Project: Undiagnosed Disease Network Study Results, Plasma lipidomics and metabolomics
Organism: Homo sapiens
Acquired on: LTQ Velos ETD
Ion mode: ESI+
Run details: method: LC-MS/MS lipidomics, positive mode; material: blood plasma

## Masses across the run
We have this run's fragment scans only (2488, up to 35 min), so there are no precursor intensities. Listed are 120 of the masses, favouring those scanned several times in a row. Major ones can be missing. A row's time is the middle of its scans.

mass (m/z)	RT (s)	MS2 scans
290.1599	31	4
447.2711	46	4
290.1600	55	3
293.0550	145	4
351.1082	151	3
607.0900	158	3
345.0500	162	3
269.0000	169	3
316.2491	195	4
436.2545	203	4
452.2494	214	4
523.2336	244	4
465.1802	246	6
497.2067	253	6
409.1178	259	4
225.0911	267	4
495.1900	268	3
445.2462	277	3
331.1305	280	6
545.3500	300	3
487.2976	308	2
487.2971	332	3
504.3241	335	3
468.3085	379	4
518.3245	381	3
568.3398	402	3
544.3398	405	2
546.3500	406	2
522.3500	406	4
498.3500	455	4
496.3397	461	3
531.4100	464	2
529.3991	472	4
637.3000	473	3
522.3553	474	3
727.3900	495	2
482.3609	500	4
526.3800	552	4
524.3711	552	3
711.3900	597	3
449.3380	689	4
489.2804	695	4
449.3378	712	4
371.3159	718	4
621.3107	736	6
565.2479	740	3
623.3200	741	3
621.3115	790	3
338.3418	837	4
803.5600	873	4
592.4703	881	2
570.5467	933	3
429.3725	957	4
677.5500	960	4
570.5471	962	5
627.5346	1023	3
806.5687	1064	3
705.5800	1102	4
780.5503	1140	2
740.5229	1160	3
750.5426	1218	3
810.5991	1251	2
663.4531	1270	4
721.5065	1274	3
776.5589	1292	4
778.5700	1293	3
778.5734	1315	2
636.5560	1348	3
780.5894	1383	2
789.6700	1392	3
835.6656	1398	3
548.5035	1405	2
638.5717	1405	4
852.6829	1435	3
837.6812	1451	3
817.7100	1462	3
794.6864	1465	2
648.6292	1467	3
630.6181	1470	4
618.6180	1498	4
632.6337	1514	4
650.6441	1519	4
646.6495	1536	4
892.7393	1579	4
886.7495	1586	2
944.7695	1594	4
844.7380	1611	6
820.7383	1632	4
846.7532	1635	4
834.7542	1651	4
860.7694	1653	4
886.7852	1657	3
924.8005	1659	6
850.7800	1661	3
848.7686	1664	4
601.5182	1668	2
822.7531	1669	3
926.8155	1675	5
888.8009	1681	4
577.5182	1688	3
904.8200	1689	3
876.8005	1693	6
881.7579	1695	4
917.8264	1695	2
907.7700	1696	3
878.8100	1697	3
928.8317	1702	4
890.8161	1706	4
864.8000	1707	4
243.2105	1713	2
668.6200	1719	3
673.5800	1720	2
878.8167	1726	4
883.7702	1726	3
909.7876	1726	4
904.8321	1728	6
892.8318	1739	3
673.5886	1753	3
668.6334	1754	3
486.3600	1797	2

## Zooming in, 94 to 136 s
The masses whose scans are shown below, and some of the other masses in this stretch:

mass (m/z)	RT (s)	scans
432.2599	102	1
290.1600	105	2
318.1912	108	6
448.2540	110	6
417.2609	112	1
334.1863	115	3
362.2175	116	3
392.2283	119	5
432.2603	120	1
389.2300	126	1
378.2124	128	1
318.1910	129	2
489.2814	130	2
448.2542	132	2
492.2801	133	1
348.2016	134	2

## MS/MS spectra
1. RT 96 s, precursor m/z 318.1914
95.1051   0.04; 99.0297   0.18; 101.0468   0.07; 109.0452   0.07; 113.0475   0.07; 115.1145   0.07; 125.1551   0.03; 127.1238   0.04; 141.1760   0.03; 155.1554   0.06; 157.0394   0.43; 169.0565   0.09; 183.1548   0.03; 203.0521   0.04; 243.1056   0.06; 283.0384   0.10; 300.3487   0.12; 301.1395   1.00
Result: The ion is C15H28NO6+. This scan alone may not settle the call. Much of the strong signal is not assigned to this ion.

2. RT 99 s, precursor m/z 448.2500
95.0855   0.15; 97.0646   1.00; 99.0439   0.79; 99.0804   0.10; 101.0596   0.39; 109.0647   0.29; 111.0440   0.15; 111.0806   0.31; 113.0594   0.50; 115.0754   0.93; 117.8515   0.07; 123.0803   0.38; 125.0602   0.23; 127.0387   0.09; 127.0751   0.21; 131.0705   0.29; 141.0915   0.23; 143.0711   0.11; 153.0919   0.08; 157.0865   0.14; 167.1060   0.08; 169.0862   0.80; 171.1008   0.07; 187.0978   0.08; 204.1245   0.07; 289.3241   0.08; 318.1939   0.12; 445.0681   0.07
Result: Ranked ion formulas (unconfirmed): C25H38NO4S+ 0.16. By mass alone: 157.0865 C8H13O3+, 141.0915 C8H13O2+, 131.0705 C6H11O3+, 125.0602 C7H9O2+, 123.0803 C8H11O+, 115.0754 C6H11O2+, 111.0806 C7H11O+, 111.0440 C6H7O2+, 109.0647 C7H9O+, 101.0596 C5H9O2+, 99.0804 C6H11O+, 97.0646 C6H9O+, 95.0855 C7H11+.

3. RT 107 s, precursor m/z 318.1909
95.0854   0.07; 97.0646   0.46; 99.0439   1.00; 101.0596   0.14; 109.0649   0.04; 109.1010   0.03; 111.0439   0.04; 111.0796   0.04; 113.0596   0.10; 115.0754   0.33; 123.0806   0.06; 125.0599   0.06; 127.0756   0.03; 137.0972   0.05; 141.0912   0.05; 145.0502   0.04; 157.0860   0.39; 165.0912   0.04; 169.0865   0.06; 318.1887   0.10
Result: Ion C15H28NO6+, likely [M+NH4]+ of C15H24O6; structure open. Estimated probability 0.88.
Ranked candidates for C15H24O6 [M+NH4]+:
- CC=COC1C(C2COC(C)(C)O2)OC2OC(C)(C)OC21 (11%)
- something else (89%)
Peaks:
- 318.1887 precursor
- 169.0865 C9H13O3+
- 165.0912 C10H13O2+
- 157.0860 C8H13O3+
- 145.0502 C6H9O4+
- 141.0912 C8H13O2+
- 125.0599 C7H9O2+
- 123.0806 C8H11O+
- 115.0754 C6H11O2+
- 113.0596 C6H9O2+
- 111.0796 C7H11O+
- 109.0649 C7H9O+
- 101.0596 C5H9O2+
- 99.0439 C5H7O2+
- 97.0646 C6H9O+
- 95.0854 C7H11+

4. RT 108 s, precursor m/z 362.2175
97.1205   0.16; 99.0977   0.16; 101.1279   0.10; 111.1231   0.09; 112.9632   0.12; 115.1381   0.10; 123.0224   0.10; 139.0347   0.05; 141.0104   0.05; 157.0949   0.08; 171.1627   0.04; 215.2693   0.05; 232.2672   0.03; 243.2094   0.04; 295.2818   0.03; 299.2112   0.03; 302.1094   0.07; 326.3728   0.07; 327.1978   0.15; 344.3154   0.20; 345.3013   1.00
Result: The ion is C17H32NO7+. This scan alone may not settle the call. Much of the strong signal is not assigned to this ion.

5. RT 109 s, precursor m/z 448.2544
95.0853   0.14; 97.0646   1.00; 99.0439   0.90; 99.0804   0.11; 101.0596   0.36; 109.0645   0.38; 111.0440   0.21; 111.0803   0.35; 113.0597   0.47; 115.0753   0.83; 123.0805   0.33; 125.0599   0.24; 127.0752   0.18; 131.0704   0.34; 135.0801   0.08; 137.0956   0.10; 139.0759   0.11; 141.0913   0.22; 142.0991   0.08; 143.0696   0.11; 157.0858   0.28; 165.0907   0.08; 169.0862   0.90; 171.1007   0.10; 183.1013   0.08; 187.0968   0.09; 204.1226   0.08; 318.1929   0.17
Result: Ion formula probably C21H38NO9+. Estimated probability 0.59.
Peaks:
- 204.1226 C9H18NO4+
- 187.0968 C9H15O4+
- 183.1013 C10H15O3+
- 171.1007 C9H15O3+
- 169.0862 C9H13O3+
- 165.0907 C10H13O2+
- 157.0858 C8H13O3+
- 143.0696 C7H11O3+
- 141.0913 C8H13O2+
- 139.0759 C8H11O2+
- 137.0956 C9H13O+
- 135.0801 C9H11O+
- 131.0704 C6H11O3+
- 127.0752 C7H11O2+
- 125.0599 C7H9O2+
- 123.0805 C8H11O+
- 115.0753 C6H11O2+
- 113.0597 C6H9O2+
- 111.0803 C7H11O+
- 111.0440 C6H7O2+
- 109.0645 C7H9O+
- 101.0596 C5H9O2+
- 99.0804 C6H11O+
- 99.0439 C5H7O2+
- 97.0646 C6H9O+
- 95.0853 C7H11+

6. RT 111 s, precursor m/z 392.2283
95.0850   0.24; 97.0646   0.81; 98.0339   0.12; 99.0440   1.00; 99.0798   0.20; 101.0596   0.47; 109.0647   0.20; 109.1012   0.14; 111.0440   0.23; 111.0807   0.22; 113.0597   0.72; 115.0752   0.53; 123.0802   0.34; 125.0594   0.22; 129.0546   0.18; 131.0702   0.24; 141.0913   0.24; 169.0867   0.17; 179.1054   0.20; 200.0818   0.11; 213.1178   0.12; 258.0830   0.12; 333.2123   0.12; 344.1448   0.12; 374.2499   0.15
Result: Ion formula probably C18H34NO8+. Estimated probability 0.64.
Peaks:
- 169.0867 C9H13O3+
- 141.0913 C8H13O2+
- 131.0702 C6H11O3+
- 129.0546 C6H9O3+
- 125.0594 C7H9O2+
- 123.0802 C8H11O+
- 115.0752 C6H11O2+
- 113.0597 C6H9O2+
- 111.0807 C7H11O+
- 111.0440 C6H7O2+
- 109.1012 C8H13+
- 109.0647 C7H9O+
- 101.0596 C5H9O2+
- 99.0798 C6H11O+
- 99.0440 C5H7O2+
- 97.0646 C6H9O+
- 95.0850 C7H11+

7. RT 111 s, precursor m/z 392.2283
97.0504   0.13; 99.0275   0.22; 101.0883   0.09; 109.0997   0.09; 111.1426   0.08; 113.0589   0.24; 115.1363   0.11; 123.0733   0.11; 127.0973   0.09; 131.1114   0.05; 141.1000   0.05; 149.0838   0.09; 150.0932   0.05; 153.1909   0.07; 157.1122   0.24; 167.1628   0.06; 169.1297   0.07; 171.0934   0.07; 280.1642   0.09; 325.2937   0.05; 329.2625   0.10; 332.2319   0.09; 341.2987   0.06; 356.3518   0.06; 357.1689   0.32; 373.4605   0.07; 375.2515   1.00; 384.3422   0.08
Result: Ion formula probably C19H30N5O4+. This scan alone may not settle the call.

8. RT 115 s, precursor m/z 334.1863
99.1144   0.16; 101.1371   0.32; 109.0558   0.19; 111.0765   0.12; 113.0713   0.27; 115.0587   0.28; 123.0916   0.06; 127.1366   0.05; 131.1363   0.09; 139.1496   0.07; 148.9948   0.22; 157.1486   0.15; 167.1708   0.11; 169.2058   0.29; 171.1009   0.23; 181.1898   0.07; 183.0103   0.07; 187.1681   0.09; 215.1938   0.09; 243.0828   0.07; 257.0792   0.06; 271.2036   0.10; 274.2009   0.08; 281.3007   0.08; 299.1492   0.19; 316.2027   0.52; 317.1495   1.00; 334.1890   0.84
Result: Mass differences fit H2O + NH3 to 299.1492. By mass alone: 123.0916 C7H11N2+, 113.0713 C5H9N2O+.

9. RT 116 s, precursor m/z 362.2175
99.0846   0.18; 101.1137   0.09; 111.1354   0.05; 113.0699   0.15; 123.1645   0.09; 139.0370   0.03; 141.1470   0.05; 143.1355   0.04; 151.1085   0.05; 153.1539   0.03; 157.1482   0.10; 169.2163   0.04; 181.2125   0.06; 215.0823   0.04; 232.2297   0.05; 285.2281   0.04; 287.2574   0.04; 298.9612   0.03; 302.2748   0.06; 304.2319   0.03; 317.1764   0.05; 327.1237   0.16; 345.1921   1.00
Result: Ion C17H32NO7+, likely [M+NH4]+ of C17H28O7; structure open. This scan alone may not settle the call. Estimated probability 0.74.
Peaks:
- 345.1921 C17H29O7+ (loss of NH3)

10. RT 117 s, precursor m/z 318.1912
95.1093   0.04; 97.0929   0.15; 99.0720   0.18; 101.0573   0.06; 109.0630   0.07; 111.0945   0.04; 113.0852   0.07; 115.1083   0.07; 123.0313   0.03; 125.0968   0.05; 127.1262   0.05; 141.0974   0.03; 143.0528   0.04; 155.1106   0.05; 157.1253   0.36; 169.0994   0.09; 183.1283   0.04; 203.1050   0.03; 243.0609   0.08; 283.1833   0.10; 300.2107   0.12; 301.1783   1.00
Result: The ion is C15H28NO6+. This scan alone may not settle the call. Much of the strong signal is not assigned to this ion.

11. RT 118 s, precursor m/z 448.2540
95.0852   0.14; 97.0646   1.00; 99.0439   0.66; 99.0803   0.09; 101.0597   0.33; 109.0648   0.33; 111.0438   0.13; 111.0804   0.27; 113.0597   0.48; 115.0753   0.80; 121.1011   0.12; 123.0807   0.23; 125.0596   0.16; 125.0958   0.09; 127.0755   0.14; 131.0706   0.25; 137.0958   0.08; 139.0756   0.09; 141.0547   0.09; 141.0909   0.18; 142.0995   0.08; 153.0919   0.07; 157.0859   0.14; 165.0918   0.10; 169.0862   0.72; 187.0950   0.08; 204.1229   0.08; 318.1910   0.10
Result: Ion formula probably C21H38NO9+. Estimated probability 0.59.
Peaks:
- 318.1910 C15H28NO6+
- 204.1229 C9H18NO4+
- 169.0862 C9H13O3+
- 165.0918 C10H13O2+
- 157.0859 C8H13O3+
- 153.0919 C9H13O2+
- 141.0909 C8H13O2+
- 141.0547 C7H9O3+
- 139.0756 C8H11O2+
- 137.0958 C9H13O+
- 131.0706 C6H11O3+
- 127.0755 C7H11O2+
- 125.0958 C8H13O+
- 125.0596 C7H9O2+
- 123.0807 C8H11O+
- 121.1011 C9H13+
- 115.0753 C6H11O2+
- 113.0597 C6H9O2+
- 111.0804 C7H11O+
- 111.0438 C6H7O2+
- 109.0648 C7H9O+
- 101.0597 C5H9O2+
- 99.0803 C6H11O+
- 99.0439 C5H7O2+
- 97.0646 C6H9O+
- 95.0852 C7H11+

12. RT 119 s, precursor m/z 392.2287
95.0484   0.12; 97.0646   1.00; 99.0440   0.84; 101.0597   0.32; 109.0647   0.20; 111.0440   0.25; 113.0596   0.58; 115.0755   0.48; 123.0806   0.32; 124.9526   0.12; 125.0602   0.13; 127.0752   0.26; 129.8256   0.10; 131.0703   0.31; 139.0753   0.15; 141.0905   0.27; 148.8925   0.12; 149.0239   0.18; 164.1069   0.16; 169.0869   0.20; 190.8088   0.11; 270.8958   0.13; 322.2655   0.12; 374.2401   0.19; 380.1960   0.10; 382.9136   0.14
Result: Ion formula probably C18H34NO8+. Estimated probability 0.64.
Peaks:
- 169.0869 C9H13O3+
- 164.1069 C10H14NO+
- 149.0239 C8H5O3+
- 141.0905 C8H13O2+
- 139.0753 C8H11O2+
- 131.0703 C6H11O3+
- 127.0752 C7H11O2+
- 125.0602 C7H9O2+
- 123.0806 C8H11O+
- 115.0755 C6H11O2+
- 113.0596 C6H9O2+
- 111.0440 C6H7O2+
- 109.0647 C7H9O+
- 101.0597 C5H9O2+
- 99.0440 C5H7O2+
- 97.0646 C6H9O+
- 95.0484 C6H7O+

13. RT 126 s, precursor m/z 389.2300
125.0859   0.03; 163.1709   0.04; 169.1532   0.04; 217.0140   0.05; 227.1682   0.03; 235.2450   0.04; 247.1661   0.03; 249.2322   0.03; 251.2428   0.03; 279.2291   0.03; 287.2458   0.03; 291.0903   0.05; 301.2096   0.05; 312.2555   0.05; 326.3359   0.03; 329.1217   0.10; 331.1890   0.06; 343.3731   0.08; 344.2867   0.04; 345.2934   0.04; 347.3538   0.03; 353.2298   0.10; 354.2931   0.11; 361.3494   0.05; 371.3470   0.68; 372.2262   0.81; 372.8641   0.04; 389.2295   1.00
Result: Ion formula probably C21H34NaO5+.

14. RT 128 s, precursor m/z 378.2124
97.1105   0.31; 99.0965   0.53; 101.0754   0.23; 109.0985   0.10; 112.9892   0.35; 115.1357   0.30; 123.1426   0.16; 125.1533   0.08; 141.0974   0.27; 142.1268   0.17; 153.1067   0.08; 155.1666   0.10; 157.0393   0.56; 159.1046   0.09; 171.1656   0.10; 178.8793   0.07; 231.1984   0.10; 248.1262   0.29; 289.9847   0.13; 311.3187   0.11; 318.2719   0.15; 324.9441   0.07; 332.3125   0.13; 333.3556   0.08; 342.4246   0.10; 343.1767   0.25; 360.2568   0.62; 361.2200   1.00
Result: Mass differences fit H2O + NH3 to 343.1767.

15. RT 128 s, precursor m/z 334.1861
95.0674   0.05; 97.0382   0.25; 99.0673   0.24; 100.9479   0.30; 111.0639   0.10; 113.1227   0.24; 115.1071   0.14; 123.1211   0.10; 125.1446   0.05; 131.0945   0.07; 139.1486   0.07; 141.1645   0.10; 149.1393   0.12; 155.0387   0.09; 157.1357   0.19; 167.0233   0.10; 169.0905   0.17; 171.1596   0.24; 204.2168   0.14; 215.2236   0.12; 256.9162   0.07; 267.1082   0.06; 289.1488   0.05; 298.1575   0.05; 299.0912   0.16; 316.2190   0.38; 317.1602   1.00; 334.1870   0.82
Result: The ion is C15H28NO7+. This scan alone may not settle the call.

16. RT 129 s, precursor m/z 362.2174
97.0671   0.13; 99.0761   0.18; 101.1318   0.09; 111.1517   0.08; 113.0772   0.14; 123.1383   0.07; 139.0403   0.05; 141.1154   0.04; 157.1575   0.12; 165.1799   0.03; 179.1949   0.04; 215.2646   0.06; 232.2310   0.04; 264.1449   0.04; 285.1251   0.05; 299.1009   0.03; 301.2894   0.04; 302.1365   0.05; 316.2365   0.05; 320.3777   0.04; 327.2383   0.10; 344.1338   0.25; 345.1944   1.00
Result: The ion is C17H32NO7+. This scan alone may not settle the call.

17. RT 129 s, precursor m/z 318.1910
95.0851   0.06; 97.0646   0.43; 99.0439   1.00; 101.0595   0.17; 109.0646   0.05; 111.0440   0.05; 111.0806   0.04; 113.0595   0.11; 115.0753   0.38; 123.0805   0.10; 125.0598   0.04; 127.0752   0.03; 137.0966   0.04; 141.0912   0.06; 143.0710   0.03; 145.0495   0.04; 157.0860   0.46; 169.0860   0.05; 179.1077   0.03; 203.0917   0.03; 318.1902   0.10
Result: Ion C15H28NO6+, likely [M+NH4]+ of C15H24O6; structure open. Estimated probability 0.88.
Ranked candidates for C15H24O6 [M+NH4]+:
- CC=COC1C(C2COC(C)(C)O2)OC2OC(C)(C)OC21 (11%)
- something else (89%)
Peaks:
- 318.1902 precursor
- 169.0860 C9H13O3+
- 157.0860 C8H13O3+
- 141.0912 C8H13O2+
- 125.0598 C7H9O2+
- 123.0805 C8H11O+
- 115.0753 C6H11O2+
- 113.0595 C6H9O2+
- 111.0440 C6H7O2+
- 109.0646 C7H9O+
- 101.0595 C5H9O2+
- 99.0439 C5H7O2+
- 97.0646 C6H9O+
- 95.0851 C7H11+

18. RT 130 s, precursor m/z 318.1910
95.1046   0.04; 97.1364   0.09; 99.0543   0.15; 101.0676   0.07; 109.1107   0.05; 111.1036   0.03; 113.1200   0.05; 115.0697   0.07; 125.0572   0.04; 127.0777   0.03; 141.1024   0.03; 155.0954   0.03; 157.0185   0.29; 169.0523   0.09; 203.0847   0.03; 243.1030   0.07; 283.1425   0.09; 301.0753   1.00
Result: The ion is C15H28NO6+. This scan alone may not settle the call. Much of the strong signal is not assigned to this ion.

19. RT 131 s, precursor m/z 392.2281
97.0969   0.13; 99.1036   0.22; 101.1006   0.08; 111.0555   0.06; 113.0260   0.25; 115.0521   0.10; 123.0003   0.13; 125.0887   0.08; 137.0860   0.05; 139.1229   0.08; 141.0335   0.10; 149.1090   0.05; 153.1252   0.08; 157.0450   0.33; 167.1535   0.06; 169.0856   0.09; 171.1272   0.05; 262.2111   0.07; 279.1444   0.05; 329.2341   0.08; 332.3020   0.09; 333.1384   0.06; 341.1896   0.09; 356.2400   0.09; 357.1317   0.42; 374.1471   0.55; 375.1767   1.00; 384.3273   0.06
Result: Ion formula probably C18H34NO8+. This scan alone may not settle the call. Much of the strong signal is not assigned to this ion.

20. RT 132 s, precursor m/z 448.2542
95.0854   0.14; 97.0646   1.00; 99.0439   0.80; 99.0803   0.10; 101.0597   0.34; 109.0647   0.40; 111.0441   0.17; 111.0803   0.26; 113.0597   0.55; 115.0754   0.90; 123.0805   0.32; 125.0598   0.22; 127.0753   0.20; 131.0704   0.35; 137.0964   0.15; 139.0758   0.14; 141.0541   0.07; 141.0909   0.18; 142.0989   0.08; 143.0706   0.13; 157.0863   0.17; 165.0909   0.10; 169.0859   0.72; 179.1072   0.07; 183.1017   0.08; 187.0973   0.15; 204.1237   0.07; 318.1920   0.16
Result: Ion formula probably C21H38NO9+. Estimated probability 0.59.
Peaks:
- 318.1920 C15H28NO6+
- 204.1237 C9H18NO4+
- 187.0973 C9H15O4+
- 183.1017 C10H15O3+
- 179.1072 C11H15O2+
- 169.0859 C9H13O3+
- 165.0909 C10H13O2+
- 157.0863 C8H13O3+
- 143.0706 C7H11O3+
- 141.0909 C8H13O2+
- 141.0541 C7H9O3+
- 139.0758 C8H11O2+
- 137.0964 C9H13O+
- 131.0704 C6H11O3+
- 127.0753 C7H11O2+
- 125.0598 C7H9O2+
- 123.0805 C8H11O+
- 115.0754 C6H11O2+
- 113.0597 C6H9O2+
- 111.0803 C7H11O+
- 111.0441 C6H7O2+
- 109.0647 C7H9O+
- 101.0597 C5H9O2+
- 99.0803 C6H11O+
- 99.0439 C5H7O2+
- 97.0646 C6H9O+
- 95.0854 C7H11+

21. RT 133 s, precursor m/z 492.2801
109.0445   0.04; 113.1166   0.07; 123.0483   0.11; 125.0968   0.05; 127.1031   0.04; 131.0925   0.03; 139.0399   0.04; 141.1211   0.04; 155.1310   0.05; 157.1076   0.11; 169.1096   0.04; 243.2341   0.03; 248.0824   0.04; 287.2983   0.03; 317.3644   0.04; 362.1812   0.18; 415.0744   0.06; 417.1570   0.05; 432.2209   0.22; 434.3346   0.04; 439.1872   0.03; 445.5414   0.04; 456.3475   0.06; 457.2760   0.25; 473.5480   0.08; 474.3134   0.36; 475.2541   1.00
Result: The ion is C23H42NO10+. This scan alone may not settle the call. Estimated probability 0.93.
Peaks:
- 475.2541 C23H39O10+ (loss of NH3)
- 362.1812 C16H28NO8+
- 125.0968 C8H13O+

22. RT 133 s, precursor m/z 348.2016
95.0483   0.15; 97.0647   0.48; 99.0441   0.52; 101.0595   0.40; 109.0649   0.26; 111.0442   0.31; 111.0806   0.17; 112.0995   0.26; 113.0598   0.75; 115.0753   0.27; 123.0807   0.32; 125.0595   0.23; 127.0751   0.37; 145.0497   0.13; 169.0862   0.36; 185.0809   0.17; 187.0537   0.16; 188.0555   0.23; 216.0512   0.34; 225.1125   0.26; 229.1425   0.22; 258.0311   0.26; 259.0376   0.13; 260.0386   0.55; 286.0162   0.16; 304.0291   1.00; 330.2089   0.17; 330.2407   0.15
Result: Ion formula probably C16H30NO7+. This scan alone may not settle the call. Estimated probability 0.88.
Peaks:
- 229.1425 C12H21O4+
- 188.0555 C7H10NO5+
- 185.0809 C9H13O4+
- 169.0862 C9H13O3+
- 145.0497 C6H9O4+
- 127.0751 C7H11O2+
- 125.0595 C7H9O2+
- 123.0807 C8H11O+
- 115.0753 C6H11O2+
- 113.0598 C6H9O2+
- 111.0806 C7H11O+
- 111.0442 C6H7O2+
- 109.0649 C7H9O+
- 101.0595 C5H9O2+
- 99.0441 C5H7O2+
- 97.0647 C6H9O+
- 95.0483 C6H7O+

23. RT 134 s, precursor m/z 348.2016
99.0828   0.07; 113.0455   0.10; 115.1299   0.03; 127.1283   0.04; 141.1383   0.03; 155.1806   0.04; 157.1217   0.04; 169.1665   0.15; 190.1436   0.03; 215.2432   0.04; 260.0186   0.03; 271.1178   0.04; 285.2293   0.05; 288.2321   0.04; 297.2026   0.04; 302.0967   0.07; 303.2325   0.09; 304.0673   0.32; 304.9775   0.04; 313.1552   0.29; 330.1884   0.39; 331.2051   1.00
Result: Ion formula probably C16H30NO7+. This scan alone may not settle the call. Much of the strong signal is not assigned to this ion.

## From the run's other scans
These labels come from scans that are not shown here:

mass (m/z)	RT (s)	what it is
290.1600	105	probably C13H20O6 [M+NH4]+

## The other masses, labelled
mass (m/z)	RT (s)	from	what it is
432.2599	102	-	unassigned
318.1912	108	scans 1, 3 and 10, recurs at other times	probably C15H24O6 [M+NH4]+ (perhaps background, or a peak's tail)
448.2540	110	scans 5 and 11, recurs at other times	tentatively C21H38NO9+ (perhaps background, or a peak's tail)
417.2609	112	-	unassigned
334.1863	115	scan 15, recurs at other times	probably C15H28NO7+ (perhaps background, or a peak's tail)
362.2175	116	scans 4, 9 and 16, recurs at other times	probably C17H28O7 [M+NH4]+ (perhaps background, or a peak's tail)
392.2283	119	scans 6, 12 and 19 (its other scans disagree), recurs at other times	tentatively C18H34NO8+ (perhaps background, or a peak's tail)
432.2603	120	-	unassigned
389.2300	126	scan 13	tentatively C21H34NaO5+
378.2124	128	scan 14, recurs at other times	unassigned (perhaps background, or a peak's tail)
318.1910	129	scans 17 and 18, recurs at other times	probably C15H24O6 [M+NH4]+ (perhaps background, or a peak's tail)
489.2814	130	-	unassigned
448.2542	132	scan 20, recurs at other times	tentatively C21H38NO9+ (perhaps background, or a peak's tail)
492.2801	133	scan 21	probably C23H42NO10+
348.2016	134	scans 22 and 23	tentatively C16H30NO7+